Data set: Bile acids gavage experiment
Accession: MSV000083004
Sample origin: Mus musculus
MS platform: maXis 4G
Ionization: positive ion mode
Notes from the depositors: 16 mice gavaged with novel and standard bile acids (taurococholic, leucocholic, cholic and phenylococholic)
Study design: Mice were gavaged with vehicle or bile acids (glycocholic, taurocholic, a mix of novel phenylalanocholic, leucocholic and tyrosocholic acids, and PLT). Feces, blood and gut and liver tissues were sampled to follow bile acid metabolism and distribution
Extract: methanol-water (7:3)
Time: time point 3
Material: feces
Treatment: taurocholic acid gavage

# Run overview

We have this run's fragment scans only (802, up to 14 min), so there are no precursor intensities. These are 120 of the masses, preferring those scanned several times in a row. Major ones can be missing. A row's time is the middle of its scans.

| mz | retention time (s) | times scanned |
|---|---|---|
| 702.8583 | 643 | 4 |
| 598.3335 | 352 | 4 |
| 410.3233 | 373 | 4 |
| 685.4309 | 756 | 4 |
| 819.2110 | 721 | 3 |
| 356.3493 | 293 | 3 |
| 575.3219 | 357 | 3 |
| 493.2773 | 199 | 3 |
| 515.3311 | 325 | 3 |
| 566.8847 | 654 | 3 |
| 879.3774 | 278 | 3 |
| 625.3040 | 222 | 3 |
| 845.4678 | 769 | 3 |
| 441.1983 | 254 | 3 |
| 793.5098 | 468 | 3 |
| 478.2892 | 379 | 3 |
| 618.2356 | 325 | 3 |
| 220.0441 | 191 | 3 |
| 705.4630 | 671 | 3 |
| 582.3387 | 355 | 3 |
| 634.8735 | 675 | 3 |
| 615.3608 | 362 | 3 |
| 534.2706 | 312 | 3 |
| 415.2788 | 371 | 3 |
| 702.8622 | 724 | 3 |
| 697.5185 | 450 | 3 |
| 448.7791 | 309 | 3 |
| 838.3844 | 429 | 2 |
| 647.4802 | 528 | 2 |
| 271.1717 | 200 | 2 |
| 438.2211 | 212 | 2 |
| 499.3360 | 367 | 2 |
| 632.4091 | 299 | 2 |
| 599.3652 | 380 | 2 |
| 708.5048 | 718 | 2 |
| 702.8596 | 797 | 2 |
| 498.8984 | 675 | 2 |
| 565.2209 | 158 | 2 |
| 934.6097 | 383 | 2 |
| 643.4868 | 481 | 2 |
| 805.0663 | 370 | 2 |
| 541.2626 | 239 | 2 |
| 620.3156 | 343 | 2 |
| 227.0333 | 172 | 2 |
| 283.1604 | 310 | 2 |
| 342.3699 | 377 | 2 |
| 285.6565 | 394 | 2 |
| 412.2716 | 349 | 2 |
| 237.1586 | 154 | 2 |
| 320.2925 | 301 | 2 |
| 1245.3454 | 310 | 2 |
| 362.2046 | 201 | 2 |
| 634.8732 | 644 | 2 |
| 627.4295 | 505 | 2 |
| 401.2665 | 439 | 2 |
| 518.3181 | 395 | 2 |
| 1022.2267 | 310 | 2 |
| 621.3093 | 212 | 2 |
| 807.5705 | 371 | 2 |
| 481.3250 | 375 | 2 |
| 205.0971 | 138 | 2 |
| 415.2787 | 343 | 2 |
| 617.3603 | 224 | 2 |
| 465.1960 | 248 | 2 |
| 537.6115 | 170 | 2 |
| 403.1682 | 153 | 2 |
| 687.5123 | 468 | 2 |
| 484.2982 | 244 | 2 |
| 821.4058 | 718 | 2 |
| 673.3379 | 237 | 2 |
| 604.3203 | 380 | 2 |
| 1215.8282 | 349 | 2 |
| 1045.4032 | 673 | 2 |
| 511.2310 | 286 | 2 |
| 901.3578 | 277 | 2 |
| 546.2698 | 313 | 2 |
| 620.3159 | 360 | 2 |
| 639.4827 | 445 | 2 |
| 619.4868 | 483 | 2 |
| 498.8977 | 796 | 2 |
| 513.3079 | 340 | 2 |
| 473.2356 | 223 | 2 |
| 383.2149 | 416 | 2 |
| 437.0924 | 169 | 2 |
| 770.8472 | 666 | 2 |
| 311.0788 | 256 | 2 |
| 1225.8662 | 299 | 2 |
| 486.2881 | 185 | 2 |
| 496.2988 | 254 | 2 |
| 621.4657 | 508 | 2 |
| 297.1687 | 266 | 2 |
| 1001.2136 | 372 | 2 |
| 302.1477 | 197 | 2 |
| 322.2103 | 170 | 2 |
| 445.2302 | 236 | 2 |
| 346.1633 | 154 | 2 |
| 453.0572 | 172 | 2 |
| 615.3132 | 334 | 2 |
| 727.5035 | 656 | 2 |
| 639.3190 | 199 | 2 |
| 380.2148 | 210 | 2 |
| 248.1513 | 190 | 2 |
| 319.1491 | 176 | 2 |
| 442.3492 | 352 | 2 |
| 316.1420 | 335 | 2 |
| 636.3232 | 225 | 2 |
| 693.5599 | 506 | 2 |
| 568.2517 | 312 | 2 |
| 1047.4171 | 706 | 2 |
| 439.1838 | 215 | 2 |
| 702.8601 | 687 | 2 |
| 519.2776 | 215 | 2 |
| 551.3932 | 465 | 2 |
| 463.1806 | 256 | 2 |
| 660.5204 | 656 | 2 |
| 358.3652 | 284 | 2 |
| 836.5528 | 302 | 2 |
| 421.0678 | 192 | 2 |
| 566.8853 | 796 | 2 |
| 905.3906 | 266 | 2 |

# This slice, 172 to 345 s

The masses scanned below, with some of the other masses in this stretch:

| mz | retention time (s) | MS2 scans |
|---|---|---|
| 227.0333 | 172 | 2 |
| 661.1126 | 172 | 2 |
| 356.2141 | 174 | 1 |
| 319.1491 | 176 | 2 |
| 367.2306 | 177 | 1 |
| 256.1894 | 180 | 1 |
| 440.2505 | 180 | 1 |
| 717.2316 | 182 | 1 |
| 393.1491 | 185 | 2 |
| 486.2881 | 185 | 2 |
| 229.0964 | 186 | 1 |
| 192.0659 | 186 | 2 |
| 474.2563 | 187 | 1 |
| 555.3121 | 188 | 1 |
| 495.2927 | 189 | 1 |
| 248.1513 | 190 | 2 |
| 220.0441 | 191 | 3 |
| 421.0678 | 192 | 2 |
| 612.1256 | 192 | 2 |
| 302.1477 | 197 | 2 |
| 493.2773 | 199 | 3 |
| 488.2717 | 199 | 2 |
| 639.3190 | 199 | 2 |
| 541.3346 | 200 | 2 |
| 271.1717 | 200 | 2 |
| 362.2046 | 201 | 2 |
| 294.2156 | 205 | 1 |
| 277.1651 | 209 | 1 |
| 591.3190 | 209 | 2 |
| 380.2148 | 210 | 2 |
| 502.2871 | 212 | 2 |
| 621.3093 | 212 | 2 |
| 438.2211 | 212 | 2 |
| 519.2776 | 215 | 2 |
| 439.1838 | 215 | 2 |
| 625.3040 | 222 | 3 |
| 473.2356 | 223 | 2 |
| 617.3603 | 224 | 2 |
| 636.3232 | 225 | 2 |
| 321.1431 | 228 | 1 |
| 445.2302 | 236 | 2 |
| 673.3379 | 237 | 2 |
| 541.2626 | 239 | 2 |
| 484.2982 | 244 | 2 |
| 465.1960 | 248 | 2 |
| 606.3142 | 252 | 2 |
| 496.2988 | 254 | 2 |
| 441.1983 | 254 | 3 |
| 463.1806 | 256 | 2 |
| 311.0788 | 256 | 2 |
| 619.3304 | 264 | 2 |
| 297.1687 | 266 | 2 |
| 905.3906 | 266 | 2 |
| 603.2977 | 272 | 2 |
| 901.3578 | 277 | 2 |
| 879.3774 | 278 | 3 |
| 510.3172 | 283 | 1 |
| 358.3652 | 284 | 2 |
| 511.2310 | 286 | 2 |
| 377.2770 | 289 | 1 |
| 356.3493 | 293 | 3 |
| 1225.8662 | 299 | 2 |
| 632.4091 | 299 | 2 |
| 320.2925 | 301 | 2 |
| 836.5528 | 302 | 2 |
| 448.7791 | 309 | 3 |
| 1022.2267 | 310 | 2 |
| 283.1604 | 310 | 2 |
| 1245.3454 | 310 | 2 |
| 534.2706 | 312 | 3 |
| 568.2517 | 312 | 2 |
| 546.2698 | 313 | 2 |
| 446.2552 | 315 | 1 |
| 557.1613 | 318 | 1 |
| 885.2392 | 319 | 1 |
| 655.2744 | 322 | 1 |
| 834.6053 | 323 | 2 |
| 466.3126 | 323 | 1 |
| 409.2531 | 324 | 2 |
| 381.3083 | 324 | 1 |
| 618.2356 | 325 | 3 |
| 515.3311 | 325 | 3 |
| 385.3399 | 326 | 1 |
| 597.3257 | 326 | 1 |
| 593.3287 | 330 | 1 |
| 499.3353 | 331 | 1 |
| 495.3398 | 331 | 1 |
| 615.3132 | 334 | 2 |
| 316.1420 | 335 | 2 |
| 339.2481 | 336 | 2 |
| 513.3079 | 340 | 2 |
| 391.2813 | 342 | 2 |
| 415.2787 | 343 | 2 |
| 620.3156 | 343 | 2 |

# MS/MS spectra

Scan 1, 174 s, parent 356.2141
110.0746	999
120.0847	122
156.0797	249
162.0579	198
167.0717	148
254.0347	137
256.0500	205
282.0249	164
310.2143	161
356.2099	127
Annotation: Ion formula probably C17H30N3O5+. A better scan would help confirm this. Much of the strong signal is not assigned to this ion.

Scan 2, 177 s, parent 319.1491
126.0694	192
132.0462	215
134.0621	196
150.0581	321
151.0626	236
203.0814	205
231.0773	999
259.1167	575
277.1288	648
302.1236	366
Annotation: C14H19N6O3+; most likely C14H18N6O3 as [M+H]+. No structure assigned. A better scan would help confirm this. (p = 0.72).
Peaks: 151.0626 C6H7N4O+ (loss of C8H12N2O2) | 203.0814 C11H11N2O2+ (loss of C3H8N4O) | 231.0773 C12H11N2O3+ (loss of C2H8N4) | 277.1288 C13H17N4O3+ (loss of CH2N2) | 302.1236 C14H16N5O3+ (loss of NH3)

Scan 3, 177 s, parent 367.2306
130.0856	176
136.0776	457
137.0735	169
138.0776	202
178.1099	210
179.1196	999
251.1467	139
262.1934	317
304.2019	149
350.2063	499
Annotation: C18H31N4O4+; most likely C18H30N4O4 as [M+H]+. No structure assigned. A better scan would help confirm this. (p = 0.73).
Peaks: 130.0856 C6H12NO2+ | 138.0776 C4H12NO4+ | 178.1099 C10H14N2O+• | 179.1196 C10H15N2O+ (loss of C8H16N2O3) | 304.2019 C17H26N3O2+ (loss of CH5NO2) | 350.2063 C18H28N3O4+ (loss of NH3)

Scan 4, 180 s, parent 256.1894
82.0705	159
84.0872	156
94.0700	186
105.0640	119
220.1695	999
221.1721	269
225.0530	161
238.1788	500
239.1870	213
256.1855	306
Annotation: C14H26NO3+; most likely C14H25NO3 as [M+H]+. No structure assigned.

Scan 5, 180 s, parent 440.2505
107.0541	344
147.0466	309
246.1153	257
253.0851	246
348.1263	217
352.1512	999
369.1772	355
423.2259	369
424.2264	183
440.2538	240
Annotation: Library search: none. No confident formula. Neutral losses: NH3 to 423.2259.

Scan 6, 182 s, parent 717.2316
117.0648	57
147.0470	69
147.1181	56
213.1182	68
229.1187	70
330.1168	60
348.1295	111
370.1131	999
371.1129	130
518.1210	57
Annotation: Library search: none. No confident formula. Small ions: 147.1181 C11H15+, 117.0648 C4H9N2O2+.

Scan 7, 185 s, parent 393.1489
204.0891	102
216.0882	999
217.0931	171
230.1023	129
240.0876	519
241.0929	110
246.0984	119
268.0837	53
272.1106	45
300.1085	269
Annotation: [M+H]+ of C16H20N6O6; best candidate, uncertain: COC(=O)NC(C(=O)OC)C(O)Cc1c(C)nc2n(C)c3nc[nH]c3c(=O)n12. (p = 0.64). Class: Carboxylic acids and derivatives.
Peaks: 204.0891 C9H10N5O+ (loss of C7H11NO5) | 300.1085 C14H14N5O3+ (loss of C2H7NO3)
Structure candidates for C16H20N6O6 [M+H]+, most likely first: COC(=O)NC(C(=O)OC)C(O)Cc1c(C)nc2n(C)c3nc[nH]c3c(=O)n12: 0.64 | COC(=O)NC(CC(O)c1c(C)nc2n(C)c3nc[nH]c3c(=O)n12)C(=O)OC (in silico): 0.03 | none of these: 0.33

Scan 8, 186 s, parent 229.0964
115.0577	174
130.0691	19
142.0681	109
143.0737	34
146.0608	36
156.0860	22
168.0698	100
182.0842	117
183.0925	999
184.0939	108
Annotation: Likely CC1=NC(C(=O)O)Cc2c1[nH]c1ccccc21 (C13H12N2O2, [M+H]+). (p = 0.71).
Peaks: 168.0698 C11H8N2+• | 182.0842 C12H10N2+• | 183.0925 C12H11N2+ (loss of CH2O2)
Structure candidates for C13H12N2O2 [M+H]+, most likely first: CC1=NC(C(=O)O)Cc2c1[nH]c1ccccc21: 0.71 | none of these: 0.29

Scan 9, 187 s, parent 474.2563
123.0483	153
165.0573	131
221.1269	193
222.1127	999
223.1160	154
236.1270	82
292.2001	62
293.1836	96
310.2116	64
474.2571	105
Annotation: C25H36N3O6+; most likely C25H35N3O6 as [M+H]+. No structure assigned. (p = 0.96).
Peaks: 165.0573 C12H7N+• | 222.1127 C12H16NO3+ | 236.1270 C13H18NO3+ | 310.2116 C16H28N3O3+ (loss of C9H8O3) | 474.2571 C25H36N3O6+ precursor
Structure candidates for C25H35N3O6 [M+H]+, most likely first: Di-dihydrocaffeoyl spermidine, O=C(CCc1ccc(O)c(O)c1)NCCCCNCCCNC(=O)CCc1ccc(O)c(O)c1: 0.25 | NCCCCN(CCCNC(=O)CCc1ccc(O)c(O)c1)C(=O)CCc1ccc(O)c(O)c1: 0.20 | NCCCN(CCCCNC(=O)CCc1ccc(O)c(O)c1)C(=O)CCc1ccc(O)c(O)c1: 0.17 | none of these: 0.38

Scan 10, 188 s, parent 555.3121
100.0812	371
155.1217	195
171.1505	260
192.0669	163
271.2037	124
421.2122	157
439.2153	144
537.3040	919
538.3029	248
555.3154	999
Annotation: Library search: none. No confident formula. Neutral losses: H2O to 537.3040. Small ions: 171.1505 C9H19N2O+.

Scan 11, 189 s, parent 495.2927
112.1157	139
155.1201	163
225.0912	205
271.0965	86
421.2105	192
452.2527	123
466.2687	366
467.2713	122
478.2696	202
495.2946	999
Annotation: C28H39N4O4+; most likely C28H38N4O4 as [M+H]+. No structure assigned. (p = 0.77). Class: Macrolactams.
Peaks: 225.0912 C15H13O2+ | 421.2105 C25H29N2O4+ (loss of C3H10N2) | 452.2527 C26H34N3O4+ (loss of C2H5N) | 466.2687 C27H36N3O4+ (loss of CH3N) | 478.2696 C28H36N3O4+ (loss of NH3) | 495.2946 C28H39N4O4+ precursor
Structure candidates for C28H38N4O4 [M+H]+, most likely first: O=C1CC2NCCCNCCCCN(CCCN1)C(=O)CCc1ccc(O)c(c1)Oc1ccc2cc1 (in silico): 0.17 | none of these: 0.83

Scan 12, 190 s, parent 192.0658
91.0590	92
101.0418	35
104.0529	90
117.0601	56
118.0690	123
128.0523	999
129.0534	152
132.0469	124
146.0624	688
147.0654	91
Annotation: [M+H]+ of C7H13NO3S; best candidate, uncertain: N-acetyl-dl-methionine, CSCCC(NC(C)=O)C(=O)O. (p = 0.51). Class: Carboxylic acids and derivatives.
Peaks: 104.0529 C4H10NS+ (loss of C3H4O3) | 118.0690 C5H12NS+ (loss of C2H2O3) | 128.0523 C6H10NS+ (loss of CH2O2 + H2O) | 132.0469 C5H10NOS+ (loss of C2H4O2) | 146.0624 C6H12NOS+ (loss of CH2O2)
Structure candidates for C7H13NO3S [M+H]+, most likely first: N-acetyl-dl-methionine, CSCCC(NC(C)=O)C(=O)O: 0.51 | CC(=O)CNC(CCS)C(=O)O: 0.05 | none of these: 0.44

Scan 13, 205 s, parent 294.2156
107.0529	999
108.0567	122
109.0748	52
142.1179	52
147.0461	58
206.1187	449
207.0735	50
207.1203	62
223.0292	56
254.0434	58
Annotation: Ion formula probably C16H28N3O2+. Much of the strong signal is not assigned to this ion.

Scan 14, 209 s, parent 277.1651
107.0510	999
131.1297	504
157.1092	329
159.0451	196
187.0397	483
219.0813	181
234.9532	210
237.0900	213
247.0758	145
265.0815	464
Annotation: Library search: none. No confident formula. Small ions: 131.1297 C5H15N4+.

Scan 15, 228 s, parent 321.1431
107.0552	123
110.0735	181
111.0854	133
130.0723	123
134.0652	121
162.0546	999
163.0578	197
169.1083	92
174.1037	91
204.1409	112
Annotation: Ion formula probably C16H21N2O5+. (p = 0.53).
Peaks: 162.0546 C9H8NO2+ (loss of C7H13NO3)

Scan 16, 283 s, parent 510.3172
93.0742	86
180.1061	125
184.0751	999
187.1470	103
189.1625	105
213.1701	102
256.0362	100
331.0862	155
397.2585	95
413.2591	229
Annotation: C24H49NO8P+; most likely C24H48NO8P as [M+H]+. No structure assigned. (p = 0.72). Class: Glycerophospholipids.
Peaks: 187.1470 C14H19+

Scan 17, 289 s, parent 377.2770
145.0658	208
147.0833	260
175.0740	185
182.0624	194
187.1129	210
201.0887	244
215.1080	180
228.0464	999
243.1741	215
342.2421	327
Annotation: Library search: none. No confident formula. Neutral losses: H2O + NH3 to 342.2421.

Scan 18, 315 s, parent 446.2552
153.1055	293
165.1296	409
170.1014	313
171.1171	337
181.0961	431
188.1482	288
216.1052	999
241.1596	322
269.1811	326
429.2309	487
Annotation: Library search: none. No confident formula. Neutral losses: NH3 to 429.2309. Small ions: 171.1171 C13H15+.

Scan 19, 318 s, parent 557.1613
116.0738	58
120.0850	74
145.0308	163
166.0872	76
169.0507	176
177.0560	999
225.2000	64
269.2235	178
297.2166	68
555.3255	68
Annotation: Ion formula probably C26H30NaO12+. (p = 0.55).
Peaks: 169.0507 C8H9O4+ | 177.0560 C10H9O3+

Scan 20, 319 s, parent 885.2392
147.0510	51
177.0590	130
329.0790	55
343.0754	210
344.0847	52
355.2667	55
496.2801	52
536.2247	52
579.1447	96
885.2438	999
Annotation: Likely COc1cc(C=CC(=O)OCC2OC(COC(C)=O)(OC3OC(COC(C)=O)C(OC(C)=O)C(O)C3OC(C)=O)C(OC(=O)C=Cc3ccc(O)c(OC)c3)C2O)ccc1O or a close isomer (C40H46O21, [M+Na]+). A better scan would help confirm this. (p = 0.90).
Structure candidates for C40H46O21 [M+Na]+, most likely first: COc1cc(C=CC(=O)OCC2OC(COC(C)=O)(OC3OC(COC(C)=O)C(OC(C)=O)C(O)C3OC(C)=O)C(OC(=O)C=Cc3ccc(O)c(OC)c3)C2O)ccc1O: 0.16 | COc1cc(C=CC(=O)OCC2OC(COC(C)=O)(OC3OC(COC(C)=O)C(O)C(OC(C)=O)C3OC(C)=O)C(OC(=O)C=Cc3ccc(O)c(OC)c3)C2O)ccc1O: 0.09 | COc1cc(C=CC(=O)OCC2OC(COC(C)=O)(OC3OC(COC(C)=O)C(OC(C)=O)C(OC(C)=O)C3O)C(OC(=O)C=Cc3ccc(O)c(OC)c3)C2O)ccc1O: 0.05 | COc1cc(C=CC(=O)OCC2OC(CO)(OC3OC(COC(C)=O)C(OC(C)=O)C(O)C3OC(C)=O)C(OC(=O)C=Cc3ccc(OC(C)=O)c(OC)c3)C2O)ccc1O (in silico): 0.04 | none of these: 0.66

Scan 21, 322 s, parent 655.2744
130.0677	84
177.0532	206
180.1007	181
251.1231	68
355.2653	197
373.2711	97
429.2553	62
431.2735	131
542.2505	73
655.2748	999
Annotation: Ion formula probably C36H39N4O8+. A better scan would help confirm this.

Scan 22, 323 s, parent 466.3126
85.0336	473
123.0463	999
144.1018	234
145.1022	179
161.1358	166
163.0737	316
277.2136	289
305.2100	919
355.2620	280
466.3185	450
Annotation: C26H44NO6+; most likely C26H43NO6 as [M+H]+. No structure assigned.

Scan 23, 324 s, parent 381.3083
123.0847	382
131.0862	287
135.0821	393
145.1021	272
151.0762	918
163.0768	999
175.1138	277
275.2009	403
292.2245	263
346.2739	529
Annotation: Ion formula probably C22H41N2O3+. This spectrum alone may not be enough to confirm it. (p = 0.67).
Peaks: 131.0862 C10H11+ | 145.1021 C11H13+ | 151.0762 C9H11O2+ | 163.0768 C10H11O2+ | 346.2739 C22H36NO2+ (loss of H2O + NH3)

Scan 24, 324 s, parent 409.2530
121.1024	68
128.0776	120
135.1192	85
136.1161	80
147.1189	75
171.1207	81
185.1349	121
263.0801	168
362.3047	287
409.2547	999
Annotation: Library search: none. No confident formula. Small ions: 121.1024 C9H13+.

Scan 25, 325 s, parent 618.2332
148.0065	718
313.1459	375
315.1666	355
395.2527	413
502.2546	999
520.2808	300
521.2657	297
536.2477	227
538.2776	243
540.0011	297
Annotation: Ion formula probably C26H45NNaO10S2+. (p = 0.75). Class: Steroids and steroid derivatives.
Peaks: 148.0065 C4H6NO3S+ | 315.1666 C12H27O9+

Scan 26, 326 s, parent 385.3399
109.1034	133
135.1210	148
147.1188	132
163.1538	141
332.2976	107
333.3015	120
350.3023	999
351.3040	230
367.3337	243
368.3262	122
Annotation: Ion formula probably C22H45N2O3+. A better scan would help confirm this.

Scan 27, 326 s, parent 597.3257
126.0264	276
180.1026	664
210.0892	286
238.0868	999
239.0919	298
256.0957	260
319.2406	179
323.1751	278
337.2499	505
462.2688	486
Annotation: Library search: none. No confident formula.

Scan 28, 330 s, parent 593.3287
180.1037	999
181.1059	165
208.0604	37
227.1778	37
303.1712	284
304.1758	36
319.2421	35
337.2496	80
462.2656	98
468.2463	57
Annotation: Ion formula probably C33H45N4O6+. A better scan would help confirm this.

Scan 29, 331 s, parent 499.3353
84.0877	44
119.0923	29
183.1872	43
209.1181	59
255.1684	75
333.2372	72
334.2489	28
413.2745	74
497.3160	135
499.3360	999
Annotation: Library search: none. No confident formula.

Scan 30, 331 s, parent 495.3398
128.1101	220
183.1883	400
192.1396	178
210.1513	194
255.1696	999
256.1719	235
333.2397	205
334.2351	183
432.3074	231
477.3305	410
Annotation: Ion formula probably C27H47N2O6+. (p = 0.83).
Peaks: 192.1396 C12H18NO+ | 255.1696 C13H23N2O3+ | 333.2397 C16H33N2O5+ (loss of C11H14O) | 477.3305 C27H45N2O5+ (loss of H2O)

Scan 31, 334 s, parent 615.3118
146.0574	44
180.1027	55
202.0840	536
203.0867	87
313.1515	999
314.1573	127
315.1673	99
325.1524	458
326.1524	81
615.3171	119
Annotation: Likely Urobilinogen, CCC1=C(C)C(Cc2[nH]c(Cc3[nH]c(CC4NC(=O)C(C)=C4CC)c(C)c3CCC(=O)O)c(CCC(=O)O)c2C)NC1=O (C33H44N4O6, [M+Na]+). (p = 0.71).
Peaks: 180.1027 C10H14NO2+ | 615.3171 C33H44N4NaO6+ precursor
Structure candidates for C33H44N4O6 [M+Na]+, most likely first: Urobilinogen, CCC1=C(C)C(Cc2[nH]c(Cc3[nH]c(CC4NC(=O)C(C)=C4CC)c(C)c3CCC(=O)O)c(CCC(=O)O)c2C)NC1=O: 0.71 | CCC1=C(C)C(Cc2[nH]c(Cc3[nH]c(CC4NC(=O)C(CC)=C4C)c(C)c3CCC(=O)O)c(CCC(=O)O)c2C)NC1=O: 0.08 | none of these: 0.21

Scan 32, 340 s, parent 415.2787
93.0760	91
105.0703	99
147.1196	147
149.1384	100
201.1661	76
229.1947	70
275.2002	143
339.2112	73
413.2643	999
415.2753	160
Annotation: Ion formula probably C24H40NaO4+.

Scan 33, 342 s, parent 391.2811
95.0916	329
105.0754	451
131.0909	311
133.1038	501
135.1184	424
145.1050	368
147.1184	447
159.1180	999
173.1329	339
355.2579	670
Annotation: The ion is C24H39O4+. Much of the strong signal is not assigned to this ion.

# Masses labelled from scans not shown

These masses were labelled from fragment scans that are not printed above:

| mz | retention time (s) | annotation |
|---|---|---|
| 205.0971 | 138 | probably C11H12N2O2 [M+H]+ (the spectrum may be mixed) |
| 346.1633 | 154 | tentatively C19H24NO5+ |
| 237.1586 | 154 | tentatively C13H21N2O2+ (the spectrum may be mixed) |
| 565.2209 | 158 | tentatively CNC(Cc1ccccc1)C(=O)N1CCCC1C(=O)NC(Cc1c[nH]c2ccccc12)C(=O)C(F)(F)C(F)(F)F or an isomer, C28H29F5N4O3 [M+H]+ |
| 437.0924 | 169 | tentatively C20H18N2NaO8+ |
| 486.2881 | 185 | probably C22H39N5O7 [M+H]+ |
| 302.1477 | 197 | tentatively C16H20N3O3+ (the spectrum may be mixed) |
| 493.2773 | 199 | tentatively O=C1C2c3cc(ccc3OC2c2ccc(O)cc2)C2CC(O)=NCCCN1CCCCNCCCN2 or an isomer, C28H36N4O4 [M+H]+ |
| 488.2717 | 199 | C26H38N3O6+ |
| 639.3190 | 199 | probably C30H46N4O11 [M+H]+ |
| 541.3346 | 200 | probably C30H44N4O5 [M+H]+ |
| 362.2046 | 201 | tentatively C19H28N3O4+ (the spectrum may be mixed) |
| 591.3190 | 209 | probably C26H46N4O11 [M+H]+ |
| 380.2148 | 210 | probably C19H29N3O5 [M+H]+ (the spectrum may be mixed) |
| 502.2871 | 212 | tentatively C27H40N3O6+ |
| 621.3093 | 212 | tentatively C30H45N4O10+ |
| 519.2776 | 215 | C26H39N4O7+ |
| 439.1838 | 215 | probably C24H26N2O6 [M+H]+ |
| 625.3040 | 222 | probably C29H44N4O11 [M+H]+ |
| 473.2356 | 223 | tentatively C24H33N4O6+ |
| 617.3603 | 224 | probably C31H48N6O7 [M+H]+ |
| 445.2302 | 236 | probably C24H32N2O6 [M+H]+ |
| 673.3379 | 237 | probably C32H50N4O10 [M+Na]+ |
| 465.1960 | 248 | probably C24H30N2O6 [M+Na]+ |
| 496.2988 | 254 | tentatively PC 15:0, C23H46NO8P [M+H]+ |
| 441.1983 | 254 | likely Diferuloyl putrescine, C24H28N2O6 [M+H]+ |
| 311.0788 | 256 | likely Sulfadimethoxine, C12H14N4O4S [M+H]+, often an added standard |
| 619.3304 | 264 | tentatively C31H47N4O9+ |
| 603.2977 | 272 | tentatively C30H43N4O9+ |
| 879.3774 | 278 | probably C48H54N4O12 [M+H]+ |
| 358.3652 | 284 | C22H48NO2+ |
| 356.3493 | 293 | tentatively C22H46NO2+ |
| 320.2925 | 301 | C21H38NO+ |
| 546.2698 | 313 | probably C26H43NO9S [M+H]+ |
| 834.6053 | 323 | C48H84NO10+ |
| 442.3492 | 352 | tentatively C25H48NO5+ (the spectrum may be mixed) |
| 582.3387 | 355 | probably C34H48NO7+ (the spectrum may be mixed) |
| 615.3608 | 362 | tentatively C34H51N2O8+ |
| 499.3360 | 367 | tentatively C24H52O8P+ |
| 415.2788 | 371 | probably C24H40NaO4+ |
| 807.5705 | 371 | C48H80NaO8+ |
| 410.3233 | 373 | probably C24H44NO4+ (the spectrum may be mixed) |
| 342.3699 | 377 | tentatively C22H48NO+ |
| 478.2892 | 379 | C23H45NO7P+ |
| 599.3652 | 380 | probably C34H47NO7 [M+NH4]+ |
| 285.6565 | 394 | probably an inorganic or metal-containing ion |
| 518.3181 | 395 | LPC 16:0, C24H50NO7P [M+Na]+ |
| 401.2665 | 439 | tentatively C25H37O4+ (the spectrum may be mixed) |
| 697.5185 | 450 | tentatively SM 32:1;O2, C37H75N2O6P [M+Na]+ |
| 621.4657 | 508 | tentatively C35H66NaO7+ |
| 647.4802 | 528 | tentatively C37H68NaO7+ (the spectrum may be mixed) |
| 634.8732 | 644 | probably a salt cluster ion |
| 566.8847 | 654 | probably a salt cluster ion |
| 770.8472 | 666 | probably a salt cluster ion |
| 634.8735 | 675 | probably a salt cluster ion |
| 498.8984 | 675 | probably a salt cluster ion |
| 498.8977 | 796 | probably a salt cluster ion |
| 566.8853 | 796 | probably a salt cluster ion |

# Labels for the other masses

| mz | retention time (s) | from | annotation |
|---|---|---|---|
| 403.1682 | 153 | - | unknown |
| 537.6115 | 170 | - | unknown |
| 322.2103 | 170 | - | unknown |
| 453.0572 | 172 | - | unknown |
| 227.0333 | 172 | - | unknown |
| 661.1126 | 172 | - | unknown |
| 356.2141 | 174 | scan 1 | tentatively C17H30N3O5+ (the spectrum may be mixed) |
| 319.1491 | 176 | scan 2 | probably C14H18N6O3 [M+H]+ |
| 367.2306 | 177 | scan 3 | probably C18H30N4O4 [M+H]+ |
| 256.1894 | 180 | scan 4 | probably C14H25NO3 [M+H]+ |
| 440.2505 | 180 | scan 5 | unknown |
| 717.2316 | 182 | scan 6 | unknown |
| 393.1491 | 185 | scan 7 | tentatively COC(=O)NC(C(=O)OC)C(O)Cc1c(C)nc2n(C)c3nc[nH]c3c(=O)n12, C16H20N6O6 [M+H]+ |
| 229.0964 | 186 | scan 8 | likely CC1=NC(C(=O)O)Cc2c1[nH]c1ccccc21, C13H12N2O2 [M+H]+ |
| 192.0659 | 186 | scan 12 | tentatively N-acetyl-dl-methionine, C7H13NO3S [M+H]+ |
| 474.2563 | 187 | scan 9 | probably C25H35N3O6 [M+H]+ |
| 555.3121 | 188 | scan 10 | unknown |
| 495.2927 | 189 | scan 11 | probably C28H38N4O4 [M+H]+ |
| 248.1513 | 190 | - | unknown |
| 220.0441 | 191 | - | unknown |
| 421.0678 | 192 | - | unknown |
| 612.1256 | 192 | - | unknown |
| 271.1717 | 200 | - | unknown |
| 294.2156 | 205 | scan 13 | tentatively C16H28N3O2+ (the spectrum may be mixed) |
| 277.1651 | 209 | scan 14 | unknown |
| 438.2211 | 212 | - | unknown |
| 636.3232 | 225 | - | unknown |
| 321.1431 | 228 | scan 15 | tentatively C16H21N2O5+ |
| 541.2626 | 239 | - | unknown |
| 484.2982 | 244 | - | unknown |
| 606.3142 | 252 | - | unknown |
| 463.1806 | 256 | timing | probably [M+Na]+ of the molecule that gives 441.1983 (likely Diferuloyl putrescine) |
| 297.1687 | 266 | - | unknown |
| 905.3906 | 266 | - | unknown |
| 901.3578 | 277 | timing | probably [M+Na]+ of the molecule that gives 879.3774 (C48H54N4O12) |
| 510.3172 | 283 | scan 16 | probably C24H48NO8P [M+H]+ |
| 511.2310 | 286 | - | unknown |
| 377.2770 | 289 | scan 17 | unknown |
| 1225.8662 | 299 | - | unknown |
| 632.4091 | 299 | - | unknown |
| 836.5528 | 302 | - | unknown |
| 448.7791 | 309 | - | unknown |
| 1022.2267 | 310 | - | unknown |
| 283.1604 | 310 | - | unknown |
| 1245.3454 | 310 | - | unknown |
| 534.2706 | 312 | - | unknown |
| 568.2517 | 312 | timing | probably [M+Na]+ of the molecule that gives 546.2698 (C26H43NO9S) |
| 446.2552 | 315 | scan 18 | unknown |
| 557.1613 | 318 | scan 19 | tentatively C26H30NaO12+ |
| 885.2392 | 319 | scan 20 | likely COc1cc(C=CC(=O)OCC2OC(COC(C)=O)(OC3OC(COC(C)=O)C(OC(C)=O)C(O)C3OC(C)=O)C(OC(=O)C=Cc3ccc(O)c(OC)c3)C2O)ccc1O or an isomer, C40H46O21 [M+Na]+ |
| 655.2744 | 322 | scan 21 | tentatively C36H39N4O8+ |
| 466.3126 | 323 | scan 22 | probably C26H43NO6 [M+H]+ |
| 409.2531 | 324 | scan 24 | unknown |
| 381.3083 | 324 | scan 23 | tentatively C22H41N2O3+ |
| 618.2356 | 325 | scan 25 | tentatively C26H45NNaO10S2+ |
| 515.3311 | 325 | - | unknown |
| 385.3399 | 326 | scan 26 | tentatively C22H45N2O3+ |
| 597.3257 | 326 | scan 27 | unknown |
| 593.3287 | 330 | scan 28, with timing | probably [M+H]+ of the molecule that gives 615.3132 (likely Urobilinogen) |
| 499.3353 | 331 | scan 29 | unknown |
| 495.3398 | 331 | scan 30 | tentatively C27H47N2O6+ |
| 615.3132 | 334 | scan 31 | likely Urobilinogen, C33H44N4O6 [M+Na]+ |
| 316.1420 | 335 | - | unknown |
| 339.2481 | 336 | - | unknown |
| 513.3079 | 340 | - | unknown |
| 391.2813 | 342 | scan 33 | probably C24H39O4+ (the spectrum may be mixed) |
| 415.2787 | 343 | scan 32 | tentatively C24H40NaO4+ |
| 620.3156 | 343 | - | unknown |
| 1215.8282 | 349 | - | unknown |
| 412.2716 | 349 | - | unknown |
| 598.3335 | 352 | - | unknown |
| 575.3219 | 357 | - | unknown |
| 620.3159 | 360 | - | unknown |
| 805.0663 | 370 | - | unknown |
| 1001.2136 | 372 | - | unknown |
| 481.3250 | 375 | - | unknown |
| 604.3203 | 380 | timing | probably [M+Na]+ of the molecule that gives 599.3652 (C34H47NO7) |
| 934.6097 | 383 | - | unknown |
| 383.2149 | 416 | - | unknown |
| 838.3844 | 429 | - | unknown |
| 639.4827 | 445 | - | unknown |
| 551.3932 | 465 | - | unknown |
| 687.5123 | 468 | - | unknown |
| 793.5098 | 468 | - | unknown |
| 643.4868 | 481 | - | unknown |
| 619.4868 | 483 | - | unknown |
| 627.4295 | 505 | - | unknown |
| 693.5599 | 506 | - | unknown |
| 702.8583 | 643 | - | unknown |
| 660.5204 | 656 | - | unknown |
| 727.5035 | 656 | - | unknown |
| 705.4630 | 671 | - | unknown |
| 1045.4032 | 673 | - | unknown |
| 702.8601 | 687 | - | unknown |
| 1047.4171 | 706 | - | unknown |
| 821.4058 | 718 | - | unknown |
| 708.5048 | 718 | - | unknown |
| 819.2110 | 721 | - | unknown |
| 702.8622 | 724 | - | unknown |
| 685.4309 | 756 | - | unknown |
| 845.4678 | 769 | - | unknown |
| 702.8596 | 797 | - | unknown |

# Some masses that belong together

- At 254 s, 2 masses probably come from one molecule, likely Diferuloyl putrescine (C24H28N2O6): 441.1983 [M+H]+ and 463.1806 [M+Na]+.
- At 278 s, 2 masses probably come from one molecule, C48H54N4O12: 879.3774 [M+H]+ and 901.3578 [M+Na]+.
- At 313 s, 2 masses probably come from one molecule, C26H43NO9S: 546.2698 [M+H]+ and 568.2517 [M+Na]+.
- At 334 s, 2 masses probably come from one molecule, likely Urobilinogen (C33H44N4O6): 615.3132 [M+Na]+ and 593.3287 [M+H]+.
- At 380 s, 2 masses probably come from one molecule, C34H47NO7: 599.3652 [M+NH4]+ and 604.3203 [M+Na]+.